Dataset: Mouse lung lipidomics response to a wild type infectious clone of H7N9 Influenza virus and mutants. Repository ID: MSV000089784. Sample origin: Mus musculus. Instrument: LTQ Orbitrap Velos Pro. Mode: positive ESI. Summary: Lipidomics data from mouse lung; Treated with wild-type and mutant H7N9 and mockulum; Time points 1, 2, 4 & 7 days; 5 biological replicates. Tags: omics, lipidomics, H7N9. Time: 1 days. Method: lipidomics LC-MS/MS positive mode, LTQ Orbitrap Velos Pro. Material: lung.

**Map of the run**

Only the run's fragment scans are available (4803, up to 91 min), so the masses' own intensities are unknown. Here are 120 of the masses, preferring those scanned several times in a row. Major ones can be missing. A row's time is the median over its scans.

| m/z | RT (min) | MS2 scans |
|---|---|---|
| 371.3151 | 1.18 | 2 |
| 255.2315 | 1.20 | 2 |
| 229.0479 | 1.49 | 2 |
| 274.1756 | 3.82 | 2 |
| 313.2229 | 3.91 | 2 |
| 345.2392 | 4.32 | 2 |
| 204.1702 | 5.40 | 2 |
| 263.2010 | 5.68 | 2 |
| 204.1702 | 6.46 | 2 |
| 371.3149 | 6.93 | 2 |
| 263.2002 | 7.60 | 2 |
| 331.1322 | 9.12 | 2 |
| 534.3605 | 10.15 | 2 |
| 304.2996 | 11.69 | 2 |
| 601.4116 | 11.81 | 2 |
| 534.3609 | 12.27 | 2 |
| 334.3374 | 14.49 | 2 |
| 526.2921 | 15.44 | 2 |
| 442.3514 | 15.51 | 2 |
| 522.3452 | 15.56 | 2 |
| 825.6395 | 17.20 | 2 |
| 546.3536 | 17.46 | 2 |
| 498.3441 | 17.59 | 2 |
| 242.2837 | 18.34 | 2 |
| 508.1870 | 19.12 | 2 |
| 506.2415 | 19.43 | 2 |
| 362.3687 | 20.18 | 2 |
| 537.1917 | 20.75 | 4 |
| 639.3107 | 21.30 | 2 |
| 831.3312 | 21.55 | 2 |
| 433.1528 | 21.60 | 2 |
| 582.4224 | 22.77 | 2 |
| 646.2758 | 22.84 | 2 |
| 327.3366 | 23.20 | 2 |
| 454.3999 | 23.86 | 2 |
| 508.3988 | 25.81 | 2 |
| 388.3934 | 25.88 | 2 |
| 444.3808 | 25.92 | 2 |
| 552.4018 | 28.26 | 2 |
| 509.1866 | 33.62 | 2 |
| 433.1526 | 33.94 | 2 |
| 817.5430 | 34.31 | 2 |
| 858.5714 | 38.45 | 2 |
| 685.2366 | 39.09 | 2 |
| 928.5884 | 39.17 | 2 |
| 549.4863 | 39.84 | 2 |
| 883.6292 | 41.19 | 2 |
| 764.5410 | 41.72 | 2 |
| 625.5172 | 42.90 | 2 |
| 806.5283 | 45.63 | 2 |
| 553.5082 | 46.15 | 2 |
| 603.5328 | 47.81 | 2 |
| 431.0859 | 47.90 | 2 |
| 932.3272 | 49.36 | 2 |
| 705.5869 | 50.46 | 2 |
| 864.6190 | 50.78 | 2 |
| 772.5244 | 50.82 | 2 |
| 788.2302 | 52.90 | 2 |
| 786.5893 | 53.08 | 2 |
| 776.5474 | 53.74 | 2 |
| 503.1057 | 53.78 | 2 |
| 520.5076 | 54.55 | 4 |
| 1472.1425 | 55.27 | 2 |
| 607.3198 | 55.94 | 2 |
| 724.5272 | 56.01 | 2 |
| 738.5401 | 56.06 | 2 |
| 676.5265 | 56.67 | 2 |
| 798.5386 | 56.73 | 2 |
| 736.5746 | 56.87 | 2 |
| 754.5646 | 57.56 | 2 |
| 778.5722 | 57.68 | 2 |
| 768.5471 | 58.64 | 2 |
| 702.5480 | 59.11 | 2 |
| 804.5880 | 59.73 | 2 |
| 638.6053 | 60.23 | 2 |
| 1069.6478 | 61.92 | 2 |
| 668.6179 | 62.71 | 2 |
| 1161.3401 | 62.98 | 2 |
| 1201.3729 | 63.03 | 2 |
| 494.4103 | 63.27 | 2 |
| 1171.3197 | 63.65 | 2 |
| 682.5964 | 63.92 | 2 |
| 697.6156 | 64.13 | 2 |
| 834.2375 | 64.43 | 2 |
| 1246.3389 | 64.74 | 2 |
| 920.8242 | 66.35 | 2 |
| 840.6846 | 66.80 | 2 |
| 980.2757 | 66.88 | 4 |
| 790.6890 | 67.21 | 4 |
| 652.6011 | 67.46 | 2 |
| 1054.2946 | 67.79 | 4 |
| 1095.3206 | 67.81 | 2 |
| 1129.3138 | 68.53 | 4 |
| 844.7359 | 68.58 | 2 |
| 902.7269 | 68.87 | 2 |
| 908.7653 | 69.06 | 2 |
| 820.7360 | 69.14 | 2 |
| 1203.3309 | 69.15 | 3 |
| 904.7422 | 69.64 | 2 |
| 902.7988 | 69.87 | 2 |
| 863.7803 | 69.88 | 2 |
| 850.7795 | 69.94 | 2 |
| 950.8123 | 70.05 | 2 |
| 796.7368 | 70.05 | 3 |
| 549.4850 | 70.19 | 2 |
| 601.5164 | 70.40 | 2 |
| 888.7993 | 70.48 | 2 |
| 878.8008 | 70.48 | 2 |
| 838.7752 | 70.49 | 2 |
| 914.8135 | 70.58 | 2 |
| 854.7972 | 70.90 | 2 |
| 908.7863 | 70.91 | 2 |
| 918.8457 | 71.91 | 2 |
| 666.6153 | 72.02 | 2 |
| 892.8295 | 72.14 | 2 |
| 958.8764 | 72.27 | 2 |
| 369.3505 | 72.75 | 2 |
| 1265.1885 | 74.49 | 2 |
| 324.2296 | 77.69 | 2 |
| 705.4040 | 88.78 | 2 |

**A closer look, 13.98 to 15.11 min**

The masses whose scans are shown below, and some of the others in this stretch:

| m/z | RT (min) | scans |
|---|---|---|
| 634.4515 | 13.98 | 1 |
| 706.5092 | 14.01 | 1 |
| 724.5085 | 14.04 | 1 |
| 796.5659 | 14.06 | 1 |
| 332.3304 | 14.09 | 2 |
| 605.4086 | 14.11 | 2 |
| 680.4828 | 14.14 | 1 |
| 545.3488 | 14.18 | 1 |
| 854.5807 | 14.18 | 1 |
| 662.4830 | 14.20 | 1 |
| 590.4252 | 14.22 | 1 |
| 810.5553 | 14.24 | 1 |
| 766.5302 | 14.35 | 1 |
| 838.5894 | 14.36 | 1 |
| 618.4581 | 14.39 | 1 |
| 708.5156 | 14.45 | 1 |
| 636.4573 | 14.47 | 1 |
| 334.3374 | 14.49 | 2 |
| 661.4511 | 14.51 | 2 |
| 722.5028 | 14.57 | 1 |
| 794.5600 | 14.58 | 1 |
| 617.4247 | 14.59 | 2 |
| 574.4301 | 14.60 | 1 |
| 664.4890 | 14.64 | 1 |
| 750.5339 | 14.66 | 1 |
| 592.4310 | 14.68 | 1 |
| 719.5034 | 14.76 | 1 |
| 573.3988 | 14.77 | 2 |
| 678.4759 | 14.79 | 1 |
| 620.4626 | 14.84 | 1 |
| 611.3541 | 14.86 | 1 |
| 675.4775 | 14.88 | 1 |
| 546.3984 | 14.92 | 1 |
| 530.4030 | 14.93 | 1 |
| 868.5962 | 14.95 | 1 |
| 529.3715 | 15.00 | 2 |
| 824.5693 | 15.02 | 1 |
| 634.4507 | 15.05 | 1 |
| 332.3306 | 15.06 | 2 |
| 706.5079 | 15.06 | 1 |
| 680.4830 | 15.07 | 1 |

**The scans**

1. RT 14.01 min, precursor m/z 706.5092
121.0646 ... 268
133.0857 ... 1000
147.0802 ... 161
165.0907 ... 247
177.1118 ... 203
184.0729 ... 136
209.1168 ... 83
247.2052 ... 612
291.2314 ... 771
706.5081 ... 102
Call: C37H72NO11+; most likely C37H68O11 as [M+NH4]+. No structure assigned. (p = 0.91). Likely class: Phenol ethers.
Possible structures for C37H68O11 [M+NH4]+ (probability): CCCCCCCCCc1ccc(OCCOCCOCCOCCOCCOCCOCCOCCOCCOCCOCC)cc1: 7%; CCCCCCCCCCCc1ccc(OCCOCCOCCOCCOCCOCCOCCOCCOCCOCCO)cc1 (in silico): 4%; other: 89%
Assigned peaks: 121.0646 C8H9O+; 147.0802 C10H11O+; 165.0907 C10H13O2+; 209.1168 C12H17O3+; 247.2052 C17H27O+; 291.2314 C19H31O2+; 706.5081 precursor

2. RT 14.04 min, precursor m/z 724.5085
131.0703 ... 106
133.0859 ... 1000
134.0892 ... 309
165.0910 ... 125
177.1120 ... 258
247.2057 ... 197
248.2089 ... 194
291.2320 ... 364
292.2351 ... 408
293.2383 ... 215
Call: By mass alone: 133.0859 C6H13O3+, 131.0703 C6H11O3+.

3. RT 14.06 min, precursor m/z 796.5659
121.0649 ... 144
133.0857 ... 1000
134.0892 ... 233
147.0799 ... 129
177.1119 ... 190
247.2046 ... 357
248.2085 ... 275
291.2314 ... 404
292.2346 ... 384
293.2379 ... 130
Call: By mass alone: 133.0857 C6H13O3+, 121.0649 C8H9O+.

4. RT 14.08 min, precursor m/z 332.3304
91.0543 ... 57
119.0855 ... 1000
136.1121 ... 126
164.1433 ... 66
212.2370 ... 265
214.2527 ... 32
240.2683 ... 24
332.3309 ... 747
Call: Ion formula C23H42N+; adduct and structure open. (p = 1.00).
Assigned peaks: 91.0543 C7H7+; 119.0855 C9H11+; 136.1121 C9H14N+; 164.1433 C11H18N+; 212.2370 C14H30N+; 332.3309 precursor

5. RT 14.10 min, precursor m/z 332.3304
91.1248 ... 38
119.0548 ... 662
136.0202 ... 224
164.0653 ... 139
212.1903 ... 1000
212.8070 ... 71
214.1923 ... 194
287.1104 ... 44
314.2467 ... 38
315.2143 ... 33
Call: Ion formula C23H42N+; adduct and structure open. A better scan would help confirm this. Much of the strong signal is not assigned to this ion.

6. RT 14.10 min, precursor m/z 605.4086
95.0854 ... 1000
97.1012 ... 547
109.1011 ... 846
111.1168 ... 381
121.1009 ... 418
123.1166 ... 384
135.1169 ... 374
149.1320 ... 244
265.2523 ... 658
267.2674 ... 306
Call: By mass alone: 149.1320 C11H17+, 135.1169 C10H15+, 123.1166 C9H15+, 121.1009 C9H13+, 111.1168 C8H15+, 109.1011 C8H13+, 97.1012 C7H13+, 95.0854 C7H11+.

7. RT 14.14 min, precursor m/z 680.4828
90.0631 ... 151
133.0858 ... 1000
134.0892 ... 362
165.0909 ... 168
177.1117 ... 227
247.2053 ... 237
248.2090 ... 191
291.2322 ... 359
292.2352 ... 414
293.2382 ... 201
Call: By mass alone: 133.0858 C6H13O3+.

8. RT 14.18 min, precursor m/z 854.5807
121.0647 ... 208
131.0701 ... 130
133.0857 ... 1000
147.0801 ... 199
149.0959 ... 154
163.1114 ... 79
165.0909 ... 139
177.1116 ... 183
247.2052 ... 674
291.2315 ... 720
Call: [M+NH4]+ of C43H80O15; a weak lead is CCCCCCCCCc1ccc(OCCOCCOCCOCCOCCOCCOCCOCCOCCOCCOCCOCCOCCOCCO)cc1 or something close to it. (p = 0.52). Likely class: Phenol ethers.
Possible structures for C43H80O15 [M+NH4]+ (probability): CCCCCCCCCc1ccc(OCCOCCOCCOCCOCCOCCOCCOCCOCCOCCOCCOCCOCCOCCO)cc1: 12%; CCC(C)CCC(CC)c1ccc(OCCOCCOCCOCCOCCOCCOCCOCCOCCOCCOCCOCCOCCOCCO)cc1: 4%; CCCCCCC(C)(C)c1ccc(OCCOCCOCCOCCOCCOCCOCCOCCOCCOCCOCCOCCOCCOCCO)cc1: 3%; other: 81%
Assigned peaks: 121.0647 C8H9O+; 131.0701 C6H11O3+; 133.0857 C6H13O3+; 147.0801 C10H11O+; 149.0959 C10H13O+; 163.1114 C11H15O+; 165.0909 C10H13O2+; 177.1116 C8H17O4+; 247.2052 C17H27O+; 291.2315 C19H31O2+

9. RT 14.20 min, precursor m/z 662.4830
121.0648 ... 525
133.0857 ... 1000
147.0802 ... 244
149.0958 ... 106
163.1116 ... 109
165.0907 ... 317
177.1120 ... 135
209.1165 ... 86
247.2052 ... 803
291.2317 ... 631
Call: C35H68NO10+; most likely C35H64O10 as [M+NH4]+. No structure assigned. (p = 0.84).
Possible structures for C35H64O10 [M+NH4]+ (probability): CCCCCCCCCc1ccc(OCCOCCOCCOCCOCCOCCOCCOCCOCCOCC)cc1: 18%; CCCCCCCCCCCc1ccc(OCCOCCOCCOCCOCCOCCOCCOCCOCCO)cc1 (in silico): 4%; other: 78%
Assigned peaks: 121.0648 C8H9O+; 147.0802 C10H11O+; 149.0958 C10H13O+; 163.1116 C11H15O+; 165.0907 C10H13O2+; 209.1165 C12H17O3+; 247.2052 C17H27O+; 291.2317 C19H31O2+

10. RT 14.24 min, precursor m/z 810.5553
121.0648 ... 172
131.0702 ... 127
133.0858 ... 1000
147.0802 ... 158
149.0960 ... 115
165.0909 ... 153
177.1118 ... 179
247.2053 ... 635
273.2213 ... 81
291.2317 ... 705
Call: [M+NH4]+ of C41H76O14; a weak lead is CCCCCCCCCc1ccc(OCCOCCOCCOCCOCCOCCOCCOCCOCCOCCOCCOCCOCCO)cc1 or something close to it. (p = 0.53). Likely class: Phenol ethers.
Possible structures for C41H76O14 [M+NH4]+ (probability): CCCCCCCCCc1ccc(OCCOCCOCCOCCOCCOCCOCCOCCOCCOCCOCCOCCOCCO)cc1: 33%; CCC(C)CCC(CC)c1ccc(OCCOCCOCCOCCOCCOCCOCCOCCOCCOCCOCCOCCOCCO)cc1: 6%; CCCCCCC(C)(C)c1ccc(OCCOCCOCCOCCOCCOCCOCCOCCOCCOCCOCCOCCOCCO)cc1: 5%; CCCCCC(C)(CC)c1ccc(OCCOCCOCCOCCOCCOCCOCCOCCOCCOCCOCCOCCOCCO)cc1: 4%; other: 52%
Assigned peaks: 121.0648 C8H9O+; 131.0702 C6H11O3+; 133.0858 C6H13O3+; 147.0802 C10H11O+; 149.0960 C10H13O+; 165.0909 C10H13O2+; 177.1118 C8H17O4+; 247.2053 C17H27O+; 273.2213 C19H29O+; 291.2317 C19H31O2+

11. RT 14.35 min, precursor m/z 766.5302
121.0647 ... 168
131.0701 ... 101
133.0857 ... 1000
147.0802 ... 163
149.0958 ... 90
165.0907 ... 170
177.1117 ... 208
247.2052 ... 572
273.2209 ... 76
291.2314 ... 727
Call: [M+NH4]+ of C39H72O13; a weak lead is CCCCCCCCCc1ccc(OCCOCCOCCOCCOCCOCCOCCOCCOCCOCCOCCOCCO)cc1 or something close to it. (p = 0.53). Likely class: Phenol ethers.
Possible structures for C39H72O13 [M+NH4]+ (probability): CCCCCCCCCc1ccc(OCCOCCOCCOCCOCCOCCOCCOCCOCCOCCOCCOCCO)cc1: 20%; CCC(C)CCC(CC)c1ccc(OCCOCCOCCOCCOCCOCCOCCOCCOCCOCCOCCOCCO)cc1: 4%; CCCCCCC(C)(C)c1ccc(OCCOCCOCCOCCOCCOCCOCCOCCOCCOCCOCCOCCO)cc1: 3%; other: 73%
Assigned peaks: 121.0647 C8H9O+; 131.0701 C6H11O3+; 133.0857 C6H13O3+; 147.0802 C10H11O+; 149.0958 C10H13O+; 165.0907 C10H13O2+; 177.1117 C8H17O4+; 247.2052 C17H27O+; 273.2209 C19H29O+; 291.2314 C19H31O2+

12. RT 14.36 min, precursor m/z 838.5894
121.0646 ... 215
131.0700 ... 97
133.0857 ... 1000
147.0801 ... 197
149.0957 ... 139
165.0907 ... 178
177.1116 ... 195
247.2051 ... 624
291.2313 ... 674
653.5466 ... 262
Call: By mass alone: 133.0857 C6H13O3+, 131.0700 C6H11O3+, 121.0646 C8H9O+.

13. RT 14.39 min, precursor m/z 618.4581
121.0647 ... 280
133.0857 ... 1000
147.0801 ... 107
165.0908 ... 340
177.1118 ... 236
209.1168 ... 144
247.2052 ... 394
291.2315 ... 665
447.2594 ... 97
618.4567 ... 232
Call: By mass alone: 133.0857 C6H13O3+, 121.0647 C8H9O+. Formula candidates: C33H64NO9+ 0.10.

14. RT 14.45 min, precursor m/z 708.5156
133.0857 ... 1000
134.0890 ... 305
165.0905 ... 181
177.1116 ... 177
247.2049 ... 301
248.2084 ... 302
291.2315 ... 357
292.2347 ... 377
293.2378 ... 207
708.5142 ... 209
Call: By mass alone: 133.0857 C6H13O3+.

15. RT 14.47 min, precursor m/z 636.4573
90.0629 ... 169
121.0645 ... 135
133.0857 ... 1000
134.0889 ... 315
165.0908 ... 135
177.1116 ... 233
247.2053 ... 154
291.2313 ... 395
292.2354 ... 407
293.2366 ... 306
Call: [M+NH4]+ of C33H60O10; a weak lead is Nonoxynol-9, CCCCCCCCCc1ccc(OCCOCCOCCOCCOCCOCCOCCOCCOCCO)cc1 or something close to it. What was isolated is the M+2 isotope of that ion. (p = 0.66)

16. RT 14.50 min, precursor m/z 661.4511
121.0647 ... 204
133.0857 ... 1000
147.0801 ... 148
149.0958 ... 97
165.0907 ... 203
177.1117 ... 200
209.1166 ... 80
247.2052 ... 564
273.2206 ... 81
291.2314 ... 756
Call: [M+H]+ of C35H64O11; a weak lead is CCCCCCCCCc1ccc(OCCOCCOCCOCCOCCOCCOCCOCCOCCOCCO)cc1 or something close to it. (p = 0.52).
Possible structures for C35H64O11 [M+H]+ (probability): CCCCCCCCCc1ccc(OCCOCCOCCOCCOCCOCCOCCOCCOCCOCCO)cc1: 41%; CCCCCCCCCc1ccccc1OCCOCCOCCOCCOCCOCCOCCOCCOCCOCCO: 4%; other: 55%
Assigned peaks: 121.0647 C8H9O+; 133.0857 C6H13O3+; 147.0801 C10H11O+; 149.0958 C10H13O+; 165.0907 C10H13O2+; 177.1117 C8H17O4+; 209.1166 C12H17O3+; 247.2052 C17H27O+; 273.2206 C19H29O+; 291.2314 C19H31O2+

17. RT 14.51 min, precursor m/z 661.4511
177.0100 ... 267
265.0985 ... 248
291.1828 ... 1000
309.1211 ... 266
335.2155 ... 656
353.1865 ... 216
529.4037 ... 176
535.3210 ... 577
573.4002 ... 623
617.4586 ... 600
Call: Ion formula probably C35H65O11+. A better scan would help confirm this.

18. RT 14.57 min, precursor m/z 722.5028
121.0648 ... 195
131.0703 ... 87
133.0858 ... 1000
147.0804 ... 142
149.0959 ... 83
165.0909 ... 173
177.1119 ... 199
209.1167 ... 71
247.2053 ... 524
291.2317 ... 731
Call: [M+NH4]+ of C37H68O12; a weak lead is CCCCCCCCCc1ccc(OCCOCCOCCOCCOCCOCCOCCOCCOCCOCCOCCO)cc1 or something close to it. (p = 0.53).
Possible structures for C37H68O12 [M+NH4]+ (probability): CCCCCCCCCc1ccc(OCCOCCOCCOCCOCCOCCOCCOCCOCCOCCOCCO)cc1: 22%; CCCCCCC(C)(C)c1ccc(OCCOCCOCCOCCOCCOCCOCCOCCOCCOCCOCCO)cc1: 5%; CCC(C)CCC(CC)c1ccc(OCCOCCOCCOCCOCCOCCOCCOCCOCCOCCOCCO)cc1: 5%; CCCCCC(C)(CC)c1ccc(OCCOCCOCCOCCOCCOCCOCCOCCOCCOCCOCCO)cc1: 4%; other: 64%
Assigned peaks: 121.0648 C8H9O+; 131.0703 C6H11O3+; 133.0858 C6H13O3+; 147.0804 C10H11O+; 149.0959 C10H13O+; 165.0909 C10H13O2+; 177.1119 C8H17O4+; 209.1167 C12H17O3+; 247.2053 C17H27O+; 291.2317 C19H31O2+

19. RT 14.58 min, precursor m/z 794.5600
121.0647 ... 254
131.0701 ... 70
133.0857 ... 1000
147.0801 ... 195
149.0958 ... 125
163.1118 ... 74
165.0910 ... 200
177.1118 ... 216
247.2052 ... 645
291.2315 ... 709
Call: By mass alone: 163.1118 C11H15O+, 133.0857 C6H13O3+, 131.0701 C6H11O3+, 121.0647 C8H9O+.

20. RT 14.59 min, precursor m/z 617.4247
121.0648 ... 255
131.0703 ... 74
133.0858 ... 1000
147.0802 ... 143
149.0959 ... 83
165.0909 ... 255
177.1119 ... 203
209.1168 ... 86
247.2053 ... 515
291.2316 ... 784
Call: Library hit: Nonoxynol-9; C33H60O10; [M+H]+; CCCCCCCCCc1ccc(OCCOCCOCCOCCOCCOCCOCCOCCOCCO)cc1. (Phenol ethers).
Assigned peaks: 121.0648 C8H9O+; 133.0858 C6H13O3+ (piece *CCOCCOCCO); 147.0802 C10H11O+; 149.0959 C10H13O+; 165.0909 C10H13O2+; 177.1119 C8H17O4+ (piece *CCOCCOCCOCCO); 247.2053 C17H27O+ (piece *CCOc1ccc(CCCCCCCCC)cc1); 291.2316 C19H31O2+ (piece *CCOCCOc1ccc(CCCCCCCCC)cc1)

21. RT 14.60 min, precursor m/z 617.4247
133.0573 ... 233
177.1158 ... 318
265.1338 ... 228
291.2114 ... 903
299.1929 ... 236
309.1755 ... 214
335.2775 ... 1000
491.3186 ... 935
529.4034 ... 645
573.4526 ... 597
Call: Ion formula C33H61O10+; adduct and structure open. A better scan would help confirm this. Much of the strong signal is not assigned to this ion.

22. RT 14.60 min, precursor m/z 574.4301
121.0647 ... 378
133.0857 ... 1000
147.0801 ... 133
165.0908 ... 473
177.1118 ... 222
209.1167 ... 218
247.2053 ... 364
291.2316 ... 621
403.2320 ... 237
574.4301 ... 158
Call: Ion formula probably C31H60NO8+. (p = 0.56).
Assigned peaks: 121.0647 C8H9O+; 147.0801 C10H11O+; 165.0908 C10H13O2+; 209.1167 C12H17O3+; 247.2053 C17H27O+; 291.2316 C19H31O2+; 403.2320 C20H35O8+; 574.4301 precursor

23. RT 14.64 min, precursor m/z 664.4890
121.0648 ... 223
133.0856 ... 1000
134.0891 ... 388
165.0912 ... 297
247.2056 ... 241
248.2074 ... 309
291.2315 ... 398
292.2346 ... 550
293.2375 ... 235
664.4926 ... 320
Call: Ion formula probably C35H68NO10+. What was isolated is the M+2 isotope of that ion. (p = 0.63)

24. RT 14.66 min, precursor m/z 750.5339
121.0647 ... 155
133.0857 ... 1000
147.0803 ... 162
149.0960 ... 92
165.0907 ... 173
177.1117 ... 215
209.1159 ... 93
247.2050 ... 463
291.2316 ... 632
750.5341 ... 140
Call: By mass alone: 149.0960 C10H13O+, 133.0857 C6H13O3+, 121.0647 C8H9O+.

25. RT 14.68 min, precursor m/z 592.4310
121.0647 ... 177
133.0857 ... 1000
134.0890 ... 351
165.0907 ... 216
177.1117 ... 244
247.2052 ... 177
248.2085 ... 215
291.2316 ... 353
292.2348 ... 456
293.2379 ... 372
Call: By mass alone: 133.0857 C6H13O3+, 121.0647 C8H9O+.

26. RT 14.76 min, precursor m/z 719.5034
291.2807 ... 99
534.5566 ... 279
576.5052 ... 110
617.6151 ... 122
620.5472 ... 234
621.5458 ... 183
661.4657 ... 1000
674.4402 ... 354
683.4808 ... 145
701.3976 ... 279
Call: Ion formula C37H71N2O11+; adduct and structure open. This ion alone may not settle the call.

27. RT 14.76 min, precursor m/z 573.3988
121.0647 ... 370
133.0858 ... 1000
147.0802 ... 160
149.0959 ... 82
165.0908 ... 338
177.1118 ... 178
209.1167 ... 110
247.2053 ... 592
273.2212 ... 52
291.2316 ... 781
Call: Tentatively CCCCCCCCCc1ccc(OCCOCCOCCOCCOCCOCCOCCOCCO)cc1 (C31H56O9, [M+H]+). (p = 0.54). Likely class: Phenol ethers.
Possible structures for C31H56O9 [M+H]+ (probability): CCCCCCCCCc1ccc(OCCOCCOCCOCCOCCOCCOCCOCCO)cc1: 54%; CCCCCCC(C)(C)c1ccc(OCCOCCOCCOCCOCCOCCOCCOCCO)cc1: 3%; CCC(C)CCC(CC)c1ccc(OCCOCCOCCOCCOCCOCCOCCOCCO)cc1: 3%; other: 40%
Assigned peaks: 121.0647 C8H9O+; 147.0802 C10H11O+; 149.0959 C10H13O+; 165.0908 C10H13O2+; 209.1167 C12H17O3+; 247.2053 C17H27O+; 273.2212 C19H29O+; 291.2316 C19H31O2+

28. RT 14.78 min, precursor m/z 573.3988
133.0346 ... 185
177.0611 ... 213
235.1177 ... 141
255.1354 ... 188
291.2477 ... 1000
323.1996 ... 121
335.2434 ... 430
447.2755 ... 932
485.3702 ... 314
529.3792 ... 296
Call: Ion formula probably C31H57O9+. A better scan would help confirm this. Much of the strong signal is not assigned to this ion.

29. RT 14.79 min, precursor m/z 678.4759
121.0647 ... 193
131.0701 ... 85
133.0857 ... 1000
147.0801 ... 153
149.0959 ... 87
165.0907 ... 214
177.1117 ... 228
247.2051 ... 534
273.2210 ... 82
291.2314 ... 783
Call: [M+NH4]+ of C35H64O11; a weak lead is CCCCCCCCCc1ccc(OCCOCCOCCOCCOCCOCCOCCOCCOCCOCCO)cc1 or something close to it. (p = 0.53). Likely class: Phenol ethers.
Possible structures for C35H64O11 [M+NH4]+ (probability): CCCCCCCCCc1ccc(OCCOCCOCCOCCOCCOCCOCCOCCOCCOCCO)cc1: 18%; CC(C)CC(C)CC(C)c1ccc(OCCOCCOCCOCCOCCOCCOCCOCCOCCOCCO)cc1: 6%; CCC(C)CCC(CC)c1ccc(OCCOCCOCCOCCOCCOCCOCCOCCOCCOCCO)cc1: 6%; CCCCCCC(C)(C)c1ccc(OCCOCCOCCOCCOCCOCCOCCOCCOCCOCCO)cc1: 4%; CC(C)CCCCCCc1ccc(OCCOCCOCCOCCOCCOCCOCCOCCOCCOCCO)cc1: 3%; other: 63%
Assigned peaks: 121.0647 C8H9O+; 131.0701 C6H11O3+; 133.0857 C6H13O3+; 147.0801 C10H11O+; 149.0959 C10H13O+; 165.0907 C10H13O2+; 177.1117 C8H17O4+; 247.2051 C17H27O+; 273.2210 C19H29O+; 291.2314 C19H31O2+

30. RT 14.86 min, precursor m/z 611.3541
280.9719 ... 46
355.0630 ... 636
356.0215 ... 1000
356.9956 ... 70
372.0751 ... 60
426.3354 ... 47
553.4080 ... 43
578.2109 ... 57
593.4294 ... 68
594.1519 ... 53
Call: Ion formula probably C31H56KO9+. This ion alone may not settle the call.

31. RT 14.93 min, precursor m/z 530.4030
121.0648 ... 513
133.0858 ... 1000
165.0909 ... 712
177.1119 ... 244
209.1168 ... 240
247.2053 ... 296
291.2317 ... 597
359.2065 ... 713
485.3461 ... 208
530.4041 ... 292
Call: Losses from the precursor: C2H7N to 485.3461. Formula candidates: C29H56NO7+ 0.61. If C29H56NO7+: assigned product ions: 485.3461 C27H49O7+, 359.2065 C18H31O7+, 291.2317 C19H31O2+, 247.2053 C17H27O+, 209.1168 C12H17O3+, 165.0909 C10H13O2+, 121.0648 C8H9O+.

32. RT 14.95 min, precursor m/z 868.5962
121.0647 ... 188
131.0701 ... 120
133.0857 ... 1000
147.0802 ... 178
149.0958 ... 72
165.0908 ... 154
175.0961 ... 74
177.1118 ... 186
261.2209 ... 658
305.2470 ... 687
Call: By mass alone: 133.0857 C6H13O3+, 131.0701 C6H11O3+, 121.0647 C8H9O+.

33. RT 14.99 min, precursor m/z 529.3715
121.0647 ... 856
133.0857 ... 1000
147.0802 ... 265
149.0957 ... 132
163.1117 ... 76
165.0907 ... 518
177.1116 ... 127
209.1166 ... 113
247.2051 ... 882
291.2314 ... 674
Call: [M+H]+ of C29H52O8; a weak lead is CCCCCCCCCc1ccc(OCCOCCOCCOCCOCCOCCOCCO)cc1 or something close to it. (p = 0.51).
Possible structures for C29H52O8 [M+H]+ (probability): CCCCCCCCCc1ccc(OCCOCCOCCOCCOCCOCCOCCO)cc1: 38%; CCCCCCC(C)(C)c1ccc(OCCOCCOCCOCCOCCOCCOCCO)cc1: 7%; CCCCCCCCCc1ccccc1OCCOCCOCCOCCOCCOCCOCCO: 5%; other: 50%
Assigned peaks: 121.0647 C8H9O+; 147.0802 C10H11O+; 149.0957 C10H13O+; 163.1117 C11H15O+; 165.0907 C10H13O2+; 209.1166 C12H17O3+; 247.2051 C17H27O+; 291.2314 C19H31O2+

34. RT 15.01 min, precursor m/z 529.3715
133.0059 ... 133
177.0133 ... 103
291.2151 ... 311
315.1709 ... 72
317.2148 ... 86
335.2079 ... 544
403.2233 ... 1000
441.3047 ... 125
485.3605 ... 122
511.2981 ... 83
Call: Ion formula C29H53O8+; adduct and structure open. A better scan would help confirm this. Much of the strong signal is not assigned to this ion.

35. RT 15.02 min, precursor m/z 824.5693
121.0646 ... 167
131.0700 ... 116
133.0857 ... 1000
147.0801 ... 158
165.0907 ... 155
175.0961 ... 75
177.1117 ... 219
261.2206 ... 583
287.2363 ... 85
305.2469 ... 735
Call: Ion formula probably C42H82NO14+. (p = 0.66).
Possible structures for C42H78O14 [M+NH4]+ (probability): CCCCCCCCCCc1ccc(OCCOCCOCCOCCOCCOCCOCCOCCOCCOCCOCCOCCOCCO)cc1 (in silico): 19%; other: 81%
Assigned peaks: 121.0646 C8H9O+; 131.0700 C6H11O3+; 133.0857 C6H13O3+; 147.0801 C10H11O+; 165.0907 C10H13O2+; 175.0961 C8H15O4+; 177.1117 C8H17O4+; 261.2206 C18H29O+; 287.2363 C20H31O+; 305.2469 C20H33O2+

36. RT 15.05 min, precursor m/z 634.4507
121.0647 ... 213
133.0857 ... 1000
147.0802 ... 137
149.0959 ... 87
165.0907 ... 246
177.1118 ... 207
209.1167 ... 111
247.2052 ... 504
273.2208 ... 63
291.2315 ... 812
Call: Nonoxynol-9, CCCCCCCCCc1ccc(OCCOCCOCCOCCOCCOCCOCCOCCOCCO)cc1 or a close isomer (C33H60O10, [M+NH4]+). (p = 0.97). Likely class: Phenol ethers.
Possible structures for C33H60O10 [M+NH4]+ (probability): Nonoxynol-9, CCCCCCCCCc1ccc(OCCOCCOCCOCCOCCOCCOCCOCCOCCO)cc1: 27%; CCC(C)CCC(CC)c1ccc(OCCOCCOCCOCCOCCOCCOCCOCCOCCO)cc1: 7%; CCC(C)CC(C)(CC)c1ccc(OCCOCCOCCOCCOCCOCCOCCOCCOCCO)cc1: 6%; CCCCCCC(C)(C)c1ccc(OCCOCCOCCOCCOCCOCCOCCOCCOCCO)cc1: 5%; other: 55%
Assigned peaks: 121.0647 C8H9O+; 133.0857 C6H13O3+; 147.0802 C10H11O+; 149.0959 C10H13O+; 165.0907 C10H13O2+; 177.1118 C8H17O4+; 209.1167 C12H17O3+; 247.2052 C17H27O+; 273.2208 C19H29O+; 291.2315 C19H31O2+

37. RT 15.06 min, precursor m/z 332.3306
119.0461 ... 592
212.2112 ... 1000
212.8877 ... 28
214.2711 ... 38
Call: Ion formula probably C23H42N+. Much of the strong signal is not assigned to this ion.

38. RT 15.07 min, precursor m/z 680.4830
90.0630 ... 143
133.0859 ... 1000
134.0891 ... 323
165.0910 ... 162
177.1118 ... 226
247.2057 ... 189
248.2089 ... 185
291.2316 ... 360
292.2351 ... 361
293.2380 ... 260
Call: By mass alone: 133.0859 C6H13O3+.

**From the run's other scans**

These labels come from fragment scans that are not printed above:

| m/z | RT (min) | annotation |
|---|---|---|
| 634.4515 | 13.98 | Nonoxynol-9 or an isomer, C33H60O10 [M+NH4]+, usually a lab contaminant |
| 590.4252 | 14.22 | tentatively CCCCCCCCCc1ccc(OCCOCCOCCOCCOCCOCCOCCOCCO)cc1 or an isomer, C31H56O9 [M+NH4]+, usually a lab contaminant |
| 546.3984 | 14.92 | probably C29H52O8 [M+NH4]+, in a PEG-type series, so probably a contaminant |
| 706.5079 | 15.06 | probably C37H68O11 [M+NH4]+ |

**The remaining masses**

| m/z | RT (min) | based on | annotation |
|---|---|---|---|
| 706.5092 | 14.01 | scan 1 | probably C37H68O11 [M+NH4]+, in a PEG-type series, so probably a contaminant |
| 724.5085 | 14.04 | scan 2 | not assigned |
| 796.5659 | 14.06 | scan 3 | not assigned |
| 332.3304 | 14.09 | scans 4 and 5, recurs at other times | C23H42N+ (perhaps background, or a peak's tail) |
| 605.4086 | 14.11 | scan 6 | not assigned |
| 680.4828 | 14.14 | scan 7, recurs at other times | not assigned (perhaps background, or a peak's tail) |
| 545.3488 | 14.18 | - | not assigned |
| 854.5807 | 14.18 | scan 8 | tentatively CCCCCCCCCc1ccc(OCCOCCOCCOCCOCCOCCOCCOCCOCCOCCOCCOCCOCCOCCO)cc1 or an isomer, C43H80O15 [M+NH4]+, usually a lab contaminant |
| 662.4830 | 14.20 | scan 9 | probably C35H64O10 [M+NH4]+ |
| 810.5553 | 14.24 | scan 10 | tentatively CCCCCCCCCc1ccc(OCCOCCOCCOCCOCCOCCOCCOCCOCCOCCOCCOCCOCCO)cc1 or an isomer, C41H76O14 [M+NH4]+, usually a lab contaminant |
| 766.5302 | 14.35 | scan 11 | tentatively CCCCCCCCCc1ccc(OCCOCCOCCOCCOCCOCCOCCOCCOCCOCCOCCOCCO)cc1 or an isomer, C39H72O13 [M+NH4]+, usually a lab contaminant |
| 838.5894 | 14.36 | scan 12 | not assigned |
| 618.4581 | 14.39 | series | probably a PEG-type polymer or detergent, in a series with steps of C2H4O |
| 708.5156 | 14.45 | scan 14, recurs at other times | not assigned (perhaps background, or a peak's tail) |
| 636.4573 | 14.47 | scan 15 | perhaps an isotope peak of C33H64NO10+ |
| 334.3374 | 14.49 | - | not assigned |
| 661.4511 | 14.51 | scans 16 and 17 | tentatively CCCCCCCCCc1ccc(OCCOCCOCCOCCOCCOCCOCCOCCOCCOCCO)cc1 or an isomer, C35H64O11 [M+H]+, usually a lab contaminant |
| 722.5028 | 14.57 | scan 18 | tentatively CCCCCCCCCc1ccc(OCCOCCOCCOCCOCCOCCOCCOCCOCCOCCOCCO)cc1 or an isomer, C37H68O12 [M+NH4]+, usually a lab contaminant |
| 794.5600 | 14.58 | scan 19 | not assigned |
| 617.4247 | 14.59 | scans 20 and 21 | putatively Nonoxynol-9, C33H60O10 [M+H]+, usually a lab contaminant |
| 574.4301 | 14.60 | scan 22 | tentatively C31H60NO8+, in a PEG-type series, so probably a contaminant |
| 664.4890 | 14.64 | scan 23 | perhaps an isotope peak of C35H68NO10+ |
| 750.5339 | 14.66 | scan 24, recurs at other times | not assigned (perhaps background, or a peak's tail) |
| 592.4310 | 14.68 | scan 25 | not assigned |
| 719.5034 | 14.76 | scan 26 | probably C37H71N2O11+ |
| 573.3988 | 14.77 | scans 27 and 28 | tentatively CCCCCCCCCc1ccc(OCCOCCOCCOCCOCCOCCOCCOCCO)cc1, C31H56O9 [M+H]+, usually a lab contaminant |
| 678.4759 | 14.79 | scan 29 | tentatively CCCCCCCCCc1ccc(OCCOCCOCCOCCOCCOCCOCCOCCOCCOCCO)cc1 or an isomer, C35H64O11 [M+NH4]+, usually a lab contaminant |
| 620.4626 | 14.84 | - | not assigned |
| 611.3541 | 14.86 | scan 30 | tentatively C31H56KO9+ |
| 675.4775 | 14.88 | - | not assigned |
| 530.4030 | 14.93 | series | probably a PEG-type polymer or detergent, in a series with steps of C2H4O |
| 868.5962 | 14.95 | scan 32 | not assigned |
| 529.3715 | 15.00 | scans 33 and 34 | tentatively CCCCCCCCCc1ccc(OCCOCCOCCOCCOCCOCCOCCO)cc1 or an isomer, C29H52O8 [M+H]+, usually a lab contaminant |
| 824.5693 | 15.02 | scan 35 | tentatively C42H82NO14+, in a PEG-type series, so probably a contaminant |
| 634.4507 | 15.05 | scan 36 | Nonoxynol-9 or an isomer, C33H60O10 [M+NH4]+, usually a lab contaminant |
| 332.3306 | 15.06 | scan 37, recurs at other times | tentatively C23H42N+ (the spectrum may be mixed) (perhaps background, or a peak's tail) |
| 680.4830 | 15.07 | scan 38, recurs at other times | not assigned (perhaps background, or a peak's tail) |